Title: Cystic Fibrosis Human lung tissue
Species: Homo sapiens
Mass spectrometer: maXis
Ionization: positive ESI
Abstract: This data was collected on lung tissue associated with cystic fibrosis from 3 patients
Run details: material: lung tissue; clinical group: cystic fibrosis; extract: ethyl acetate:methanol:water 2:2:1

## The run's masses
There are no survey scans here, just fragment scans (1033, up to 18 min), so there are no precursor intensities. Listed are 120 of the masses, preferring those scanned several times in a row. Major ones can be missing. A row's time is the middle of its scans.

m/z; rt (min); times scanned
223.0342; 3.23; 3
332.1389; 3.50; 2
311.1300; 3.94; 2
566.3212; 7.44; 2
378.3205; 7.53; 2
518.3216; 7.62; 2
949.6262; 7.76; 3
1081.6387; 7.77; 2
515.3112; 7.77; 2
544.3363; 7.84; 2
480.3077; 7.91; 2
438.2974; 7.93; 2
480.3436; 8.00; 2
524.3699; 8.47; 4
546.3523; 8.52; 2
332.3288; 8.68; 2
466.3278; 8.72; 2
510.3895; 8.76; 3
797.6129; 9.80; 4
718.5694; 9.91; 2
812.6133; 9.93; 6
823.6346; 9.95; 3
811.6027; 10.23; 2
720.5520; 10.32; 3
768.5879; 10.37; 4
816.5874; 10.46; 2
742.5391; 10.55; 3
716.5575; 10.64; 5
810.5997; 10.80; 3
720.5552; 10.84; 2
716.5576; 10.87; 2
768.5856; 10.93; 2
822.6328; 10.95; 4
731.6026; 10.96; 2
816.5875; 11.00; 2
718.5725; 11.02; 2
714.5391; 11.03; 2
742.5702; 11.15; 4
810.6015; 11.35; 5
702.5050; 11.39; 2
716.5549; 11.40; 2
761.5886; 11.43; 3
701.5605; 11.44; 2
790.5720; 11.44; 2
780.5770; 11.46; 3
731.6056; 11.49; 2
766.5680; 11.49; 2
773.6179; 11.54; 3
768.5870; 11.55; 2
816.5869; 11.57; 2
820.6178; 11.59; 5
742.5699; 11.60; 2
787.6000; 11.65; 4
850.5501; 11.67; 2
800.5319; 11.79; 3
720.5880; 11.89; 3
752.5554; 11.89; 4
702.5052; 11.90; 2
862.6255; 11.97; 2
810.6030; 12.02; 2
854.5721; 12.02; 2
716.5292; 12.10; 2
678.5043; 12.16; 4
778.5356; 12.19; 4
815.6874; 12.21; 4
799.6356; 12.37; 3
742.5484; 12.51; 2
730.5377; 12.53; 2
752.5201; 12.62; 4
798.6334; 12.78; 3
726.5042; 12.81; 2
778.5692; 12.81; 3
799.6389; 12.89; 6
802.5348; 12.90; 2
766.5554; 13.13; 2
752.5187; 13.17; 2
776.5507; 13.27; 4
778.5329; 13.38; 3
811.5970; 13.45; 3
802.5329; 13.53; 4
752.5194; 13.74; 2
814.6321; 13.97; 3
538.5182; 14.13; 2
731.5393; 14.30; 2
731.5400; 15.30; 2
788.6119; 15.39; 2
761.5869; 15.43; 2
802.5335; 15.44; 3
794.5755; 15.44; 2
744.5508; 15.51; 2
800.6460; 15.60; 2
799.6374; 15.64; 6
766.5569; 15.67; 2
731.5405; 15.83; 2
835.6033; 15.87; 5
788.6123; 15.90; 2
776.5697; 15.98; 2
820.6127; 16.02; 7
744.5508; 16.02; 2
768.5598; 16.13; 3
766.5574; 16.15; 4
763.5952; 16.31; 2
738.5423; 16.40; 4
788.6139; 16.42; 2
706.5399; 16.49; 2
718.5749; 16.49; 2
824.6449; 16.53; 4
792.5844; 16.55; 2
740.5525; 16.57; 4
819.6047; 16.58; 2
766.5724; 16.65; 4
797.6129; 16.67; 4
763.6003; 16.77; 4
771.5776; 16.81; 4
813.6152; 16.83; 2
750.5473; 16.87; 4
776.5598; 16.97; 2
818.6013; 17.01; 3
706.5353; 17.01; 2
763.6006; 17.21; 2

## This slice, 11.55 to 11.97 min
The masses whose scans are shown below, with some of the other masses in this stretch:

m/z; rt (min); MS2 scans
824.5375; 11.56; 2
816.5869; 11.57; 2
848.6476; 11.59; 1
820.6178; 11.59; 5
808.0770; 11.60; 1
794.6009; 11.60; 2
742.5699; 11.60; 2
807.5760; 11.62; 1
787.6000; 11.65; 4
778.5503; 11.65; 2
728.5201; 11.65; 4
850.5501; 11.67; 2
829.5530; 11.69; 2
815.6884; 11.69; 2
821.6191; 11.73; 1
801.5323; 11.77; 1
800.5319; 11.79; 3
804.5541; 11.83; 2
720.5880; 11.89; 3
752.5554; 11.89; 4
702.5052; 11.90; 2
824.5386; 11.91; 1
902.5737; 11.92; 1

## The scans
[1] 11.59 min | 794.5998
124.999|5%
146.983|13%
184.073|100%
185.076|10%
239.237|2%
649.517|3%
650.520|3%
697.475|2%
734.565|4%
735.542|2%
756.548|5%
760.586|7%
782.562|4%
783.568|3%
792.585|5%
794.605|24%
Likely formula C46H84NO7P ([M+H]+, ion C46H85NO7P+). (p = 0.78) Class: Glycerophospholipids. A better scan would help confirm this.

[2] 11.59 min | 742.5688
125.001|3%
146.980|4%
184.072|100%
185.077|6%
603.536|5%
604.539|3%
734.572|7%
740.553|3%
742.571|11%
Formula candidates: C40H82NNaO7P+ 0.27.

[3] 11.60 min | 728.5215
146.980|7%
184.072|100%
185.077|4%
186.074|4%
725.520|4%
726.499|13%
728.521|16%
Likely formula C40H74NO8P ([M+H]+, ion C40H75NO8P+). (p = 0.90)

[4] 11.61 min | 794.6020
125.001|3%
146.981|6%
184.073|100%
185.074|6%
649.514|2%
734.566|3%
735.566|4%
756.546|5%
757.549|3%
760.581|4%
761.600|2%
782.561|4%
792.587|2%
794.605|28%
Likely formula C46H84NO7P ([M+H]+, ion C46H85NO7P+). A better scan would help confirm this. (p = 0.84)

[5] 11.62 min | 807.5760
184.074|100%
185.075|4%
Ion formula probably C46H81NO8P+. The selected precursor is its M+1 isotope peak. (p = 0.55)

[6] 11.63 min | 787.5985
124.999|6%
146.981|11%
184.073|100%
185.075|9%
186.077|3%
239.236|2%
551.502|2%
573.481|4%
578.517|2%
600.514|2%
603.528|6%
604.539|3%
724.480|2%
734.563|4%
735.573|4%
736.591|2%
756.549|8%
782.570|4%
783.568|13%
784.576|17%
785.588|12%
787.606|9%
Ion formula probably C43H84N2O8P+.
Assigned peaks: 756.549 C42H79NO8P+ (loss of CH5N) | 734.563 C40H81NO8P+ (loss of C3H3N)

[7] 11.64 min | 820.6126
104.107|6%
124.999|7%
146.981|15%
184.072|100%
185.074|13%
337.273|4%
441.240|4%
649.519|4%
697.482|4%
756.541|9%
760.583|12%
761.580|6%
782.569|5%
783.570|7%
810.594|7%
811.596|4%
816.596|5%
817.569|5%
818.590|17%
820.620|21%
A weak lead: PC O-40:6, C48H86NO7P, [M+H]+. A better scan would help confirm this. (p = 0.56).
Assigned peaks: 820.620 C48H87NO7P+ (precursor) | 761.580 C46H82O6P+ (loss of C2H5NO) | 104.107 C5H14NO+

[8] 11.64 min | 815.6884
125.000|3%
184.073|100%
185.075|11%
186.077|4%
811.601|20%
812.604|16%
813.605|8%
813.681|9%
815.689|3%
A weak lead: SM 42:2;O2, C47H93N2O6P, [M+H]+. The selected precursor is its M+2 isotope peak. (p = 0.51)

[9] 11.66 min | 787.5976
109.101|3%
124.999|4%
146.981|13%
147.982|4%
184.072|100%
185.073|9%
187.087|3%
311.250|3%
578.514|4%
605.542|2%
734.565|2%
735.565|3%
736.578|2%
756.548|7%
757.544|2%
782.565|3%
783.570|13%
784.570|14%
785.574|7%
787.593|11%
Ion formula probably C43H84N2O8P+.
Assigned peaks: 787.593 C43H84N2O8P+ (precursor) | 756.548 C42H79NO8P+ (loss of CH5N)

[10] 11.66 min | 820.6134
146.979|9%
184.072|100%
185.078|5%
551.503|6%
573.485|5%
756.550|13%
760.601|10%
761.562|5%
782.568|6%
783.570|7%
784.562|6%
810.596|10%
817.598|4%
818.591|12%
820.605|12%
Probably PC O-40:6, C48H86NO7P, as [M+H]+. A better scan would help confirm this. (p = 0.74).
Assigned peaks: 760.601 C46H83NO5P+ (loss of C2H4O2) | 573.485 C37H65O4+ | 551.503 C35H67O4+

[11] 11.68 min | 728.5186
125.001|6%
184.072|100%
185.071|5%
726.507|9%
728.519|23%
Likely formula C40H74NO8P ([M+H]+, ion C40H75NO8P+). (p = 0.91)

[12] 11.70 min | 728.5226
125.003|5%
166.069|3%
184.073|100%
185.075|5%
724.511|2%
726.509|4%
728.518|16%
PC 32:3, C40H74NO8P, [M+H]+; phosphatidylcholine by its class-specific fragments. Only the total of carbons and double bonds is known.

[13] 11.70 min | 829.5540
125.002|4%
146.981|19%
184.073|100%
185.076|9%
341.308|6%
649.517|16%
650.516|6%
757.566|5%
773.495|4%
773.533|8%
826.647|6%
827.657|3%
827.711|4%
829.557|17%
A weak lead: PC 40:9, C48H78NO8P, [M+H]+. The selected precursor is its M+1 isotope peak. (p = 0.67)

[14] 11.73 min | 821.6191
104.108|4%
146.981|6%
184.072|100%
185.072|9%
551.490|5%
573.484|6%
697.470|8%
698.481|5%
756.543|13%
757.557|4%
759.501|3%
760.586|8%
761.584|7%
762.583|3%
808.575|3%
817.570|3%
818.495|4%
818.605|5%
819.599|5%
Probably PC O-40:6, C48H86NO7P, as [M+H]+. The selected precursor is its M+1 isotope peak. (p = 0.71)

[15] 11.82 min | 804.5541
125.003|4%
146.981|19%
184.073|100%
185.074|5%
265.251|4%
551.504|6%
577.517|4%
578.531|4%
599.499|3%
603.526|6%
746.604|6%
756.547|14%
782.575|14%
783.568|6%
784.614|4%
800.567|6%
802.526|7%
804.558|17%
[M+H]+ of PC 38:7, C46H78NO8P. A better scan would help confirm this. (p = 0.93).
Assigned peaks: 804.558 C46H79NO8P+ (precursor) | 551.504 C35H67O4+

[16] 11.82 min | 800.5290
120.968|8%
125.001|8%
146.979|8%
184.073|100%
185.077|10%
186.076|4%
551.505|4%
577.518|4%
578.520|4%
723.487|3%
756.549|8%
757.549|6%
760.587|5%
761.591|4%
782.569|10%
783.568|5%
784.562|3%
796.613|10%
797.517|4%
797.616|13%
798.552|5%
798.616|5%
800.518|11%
Likely formula C46H74NO8P ([M+H]+, ion C46H75NO8P+). (p = 0.79). Class: Glycerophospholipids. A better scan would help confirm this.
Assigned peaks: 800.518 C46H75NO8P+ (precursor) | 120.968 C2H2O4P+

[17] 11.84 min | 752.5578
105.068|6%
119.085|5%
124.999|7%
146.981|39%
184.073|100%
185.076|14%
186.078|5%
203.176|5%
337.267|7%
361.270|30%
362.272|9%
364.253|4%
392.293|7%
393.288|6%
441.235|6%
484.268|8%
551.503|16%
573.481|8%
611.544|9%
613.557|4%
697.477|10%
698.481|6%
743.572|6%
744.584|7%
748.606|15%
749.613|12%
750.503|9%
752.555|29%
Composition C43H79NO7P+; not identified further. (p = 0.93). Class: Glycerophospholipids.
Assigned peaks: 752.555 C43H79NO7P+ (precursor) | 613.557 C41H73O3+ | 611.544 C41H71O3+ | 551.503 C35H67O4+ | 361.270 C23H37O3+ | 119.085 C9H11+

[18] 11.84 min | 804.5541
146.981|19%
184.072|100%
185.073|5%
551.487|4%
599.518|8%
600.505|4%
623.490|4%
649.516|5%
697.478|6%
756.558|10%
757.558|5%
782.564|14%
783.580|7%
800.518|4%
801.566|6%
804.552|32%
Likely formula C46H78NO8P ([M+H]+, ion C46H79NO8P+). (p = 0.92). Class: Glycerophospholipids. A better scan would help confirm this.
Assigned peaks: 804.552 C46H79NO8P+ (precursor) | 697.478 C39H70O8P+

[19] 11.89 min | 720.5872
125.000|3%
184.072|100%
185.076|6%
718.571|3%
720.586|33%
Level 3: PC O-32:0 | C40H82NO7P | [M+H]+.

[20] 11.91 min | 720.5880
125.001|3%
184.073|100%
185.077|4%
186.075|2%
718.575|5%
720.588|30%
Lipid: PC O-32:0 (C40H82NO7P, [M+H]+).

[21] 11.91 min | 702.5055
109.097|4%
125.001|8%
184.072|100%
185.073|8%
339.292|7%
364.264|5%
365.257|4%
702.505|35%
Lipid: PC 30:2 (C38H72NO8P, [M+H]+). Sum composition; the individual chains are not resolved.

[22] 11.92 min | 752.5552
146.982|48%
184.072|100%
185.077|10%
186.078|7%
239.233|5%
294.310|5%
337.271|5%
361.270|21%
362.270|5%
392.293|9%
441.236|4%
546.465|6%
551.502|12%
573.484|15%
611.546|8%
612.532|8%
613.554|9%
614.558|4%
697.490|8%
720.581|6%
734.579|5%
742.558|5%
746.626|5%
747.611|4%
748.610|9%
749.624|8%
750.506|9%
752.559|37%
Composition C43H79NO7P+; not identified further. (p = 0.93).
Assigned peaks: 752.559 C43H79NO7P+ (precursor) | 613.554 C41H73O3+ | 551.502 C35H67O4+ | 546.465 C31H65NO4P+ | 441.236 C23H38O6P+ | 362.270 C22H36NO3+ | 361.270 C23H37O3+ | 337.271 C21H37O3+

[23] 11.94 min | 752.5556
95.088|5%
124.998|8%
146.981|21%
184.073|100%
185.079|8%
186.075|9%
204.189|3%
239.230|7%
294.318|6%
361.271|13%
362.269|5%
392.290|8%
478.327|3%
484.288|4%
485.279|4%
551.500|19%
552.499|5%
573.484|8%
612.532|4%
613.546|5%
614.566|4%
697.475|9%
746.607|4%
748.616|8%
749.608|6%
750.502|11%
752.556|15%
Composition C43H79NO7P+; not identified further. (p = 0.93). Class: Glycerophospholipids.
Assigned peaks: 752.556 C43H79NO7P+ (precursor) | 552.499 C34H66NO4+ | 551.500 C35H67O4+ | 392.290 C20H43NO4P+ | 362.269 C22H36NO3+ | 361.271 C23H37O3+ | 294.318 C20H40N+

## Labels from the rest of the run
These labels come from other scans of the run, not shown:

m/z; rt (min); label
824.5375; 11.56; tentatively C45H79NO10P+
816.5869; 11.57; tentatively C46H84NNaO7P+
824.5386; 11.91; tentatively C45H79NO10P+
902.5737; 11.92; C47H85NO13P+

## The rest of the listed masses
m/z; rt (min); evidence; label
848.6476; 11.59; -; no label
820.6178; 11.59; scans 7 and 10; likely PC O-40:6, C48H86NO7P [M+H]+
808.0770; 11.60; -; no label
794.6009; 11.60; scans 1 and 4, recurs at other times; probably C46H84NO7P [M+H]+ (perhaps background, or a peak's tail)
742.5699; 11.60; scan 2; no label
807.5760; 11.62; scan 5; perhaps an isotope peak of C46H81NO8P+
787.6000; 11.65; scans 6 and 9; tentatively C43H84N2O8P+
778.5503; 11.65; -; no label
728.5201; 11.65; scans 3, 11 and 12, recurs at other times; PC 32:3, C40H74NO8P [M+H]+ (perhaps background, or a peak's tail)
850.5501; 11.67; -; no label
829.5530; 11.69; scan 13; perhaps an isotope peak of C48H79NO8P+
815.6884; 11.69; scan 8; perhaps an isotope peak of C47H94N2O6P+
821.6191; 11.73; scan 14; perhaps an isotope peak of C48H87NO7P+
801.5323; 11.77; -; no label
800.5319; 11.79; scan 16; probably C46H74NO8P [M+H]+
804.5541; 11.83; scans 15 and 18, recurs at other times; likely PC 38:7, C46H78NO8P [M+H]+ (perhaps background, or a peak's tail)
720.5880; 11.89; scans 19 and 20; PC O-32:0, C40H82NO7P [M+H]+
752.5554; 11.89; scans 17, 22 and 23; C43H79NO7P+
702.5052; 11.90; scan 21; PC 30:2, C38H72NO8P [M+H]+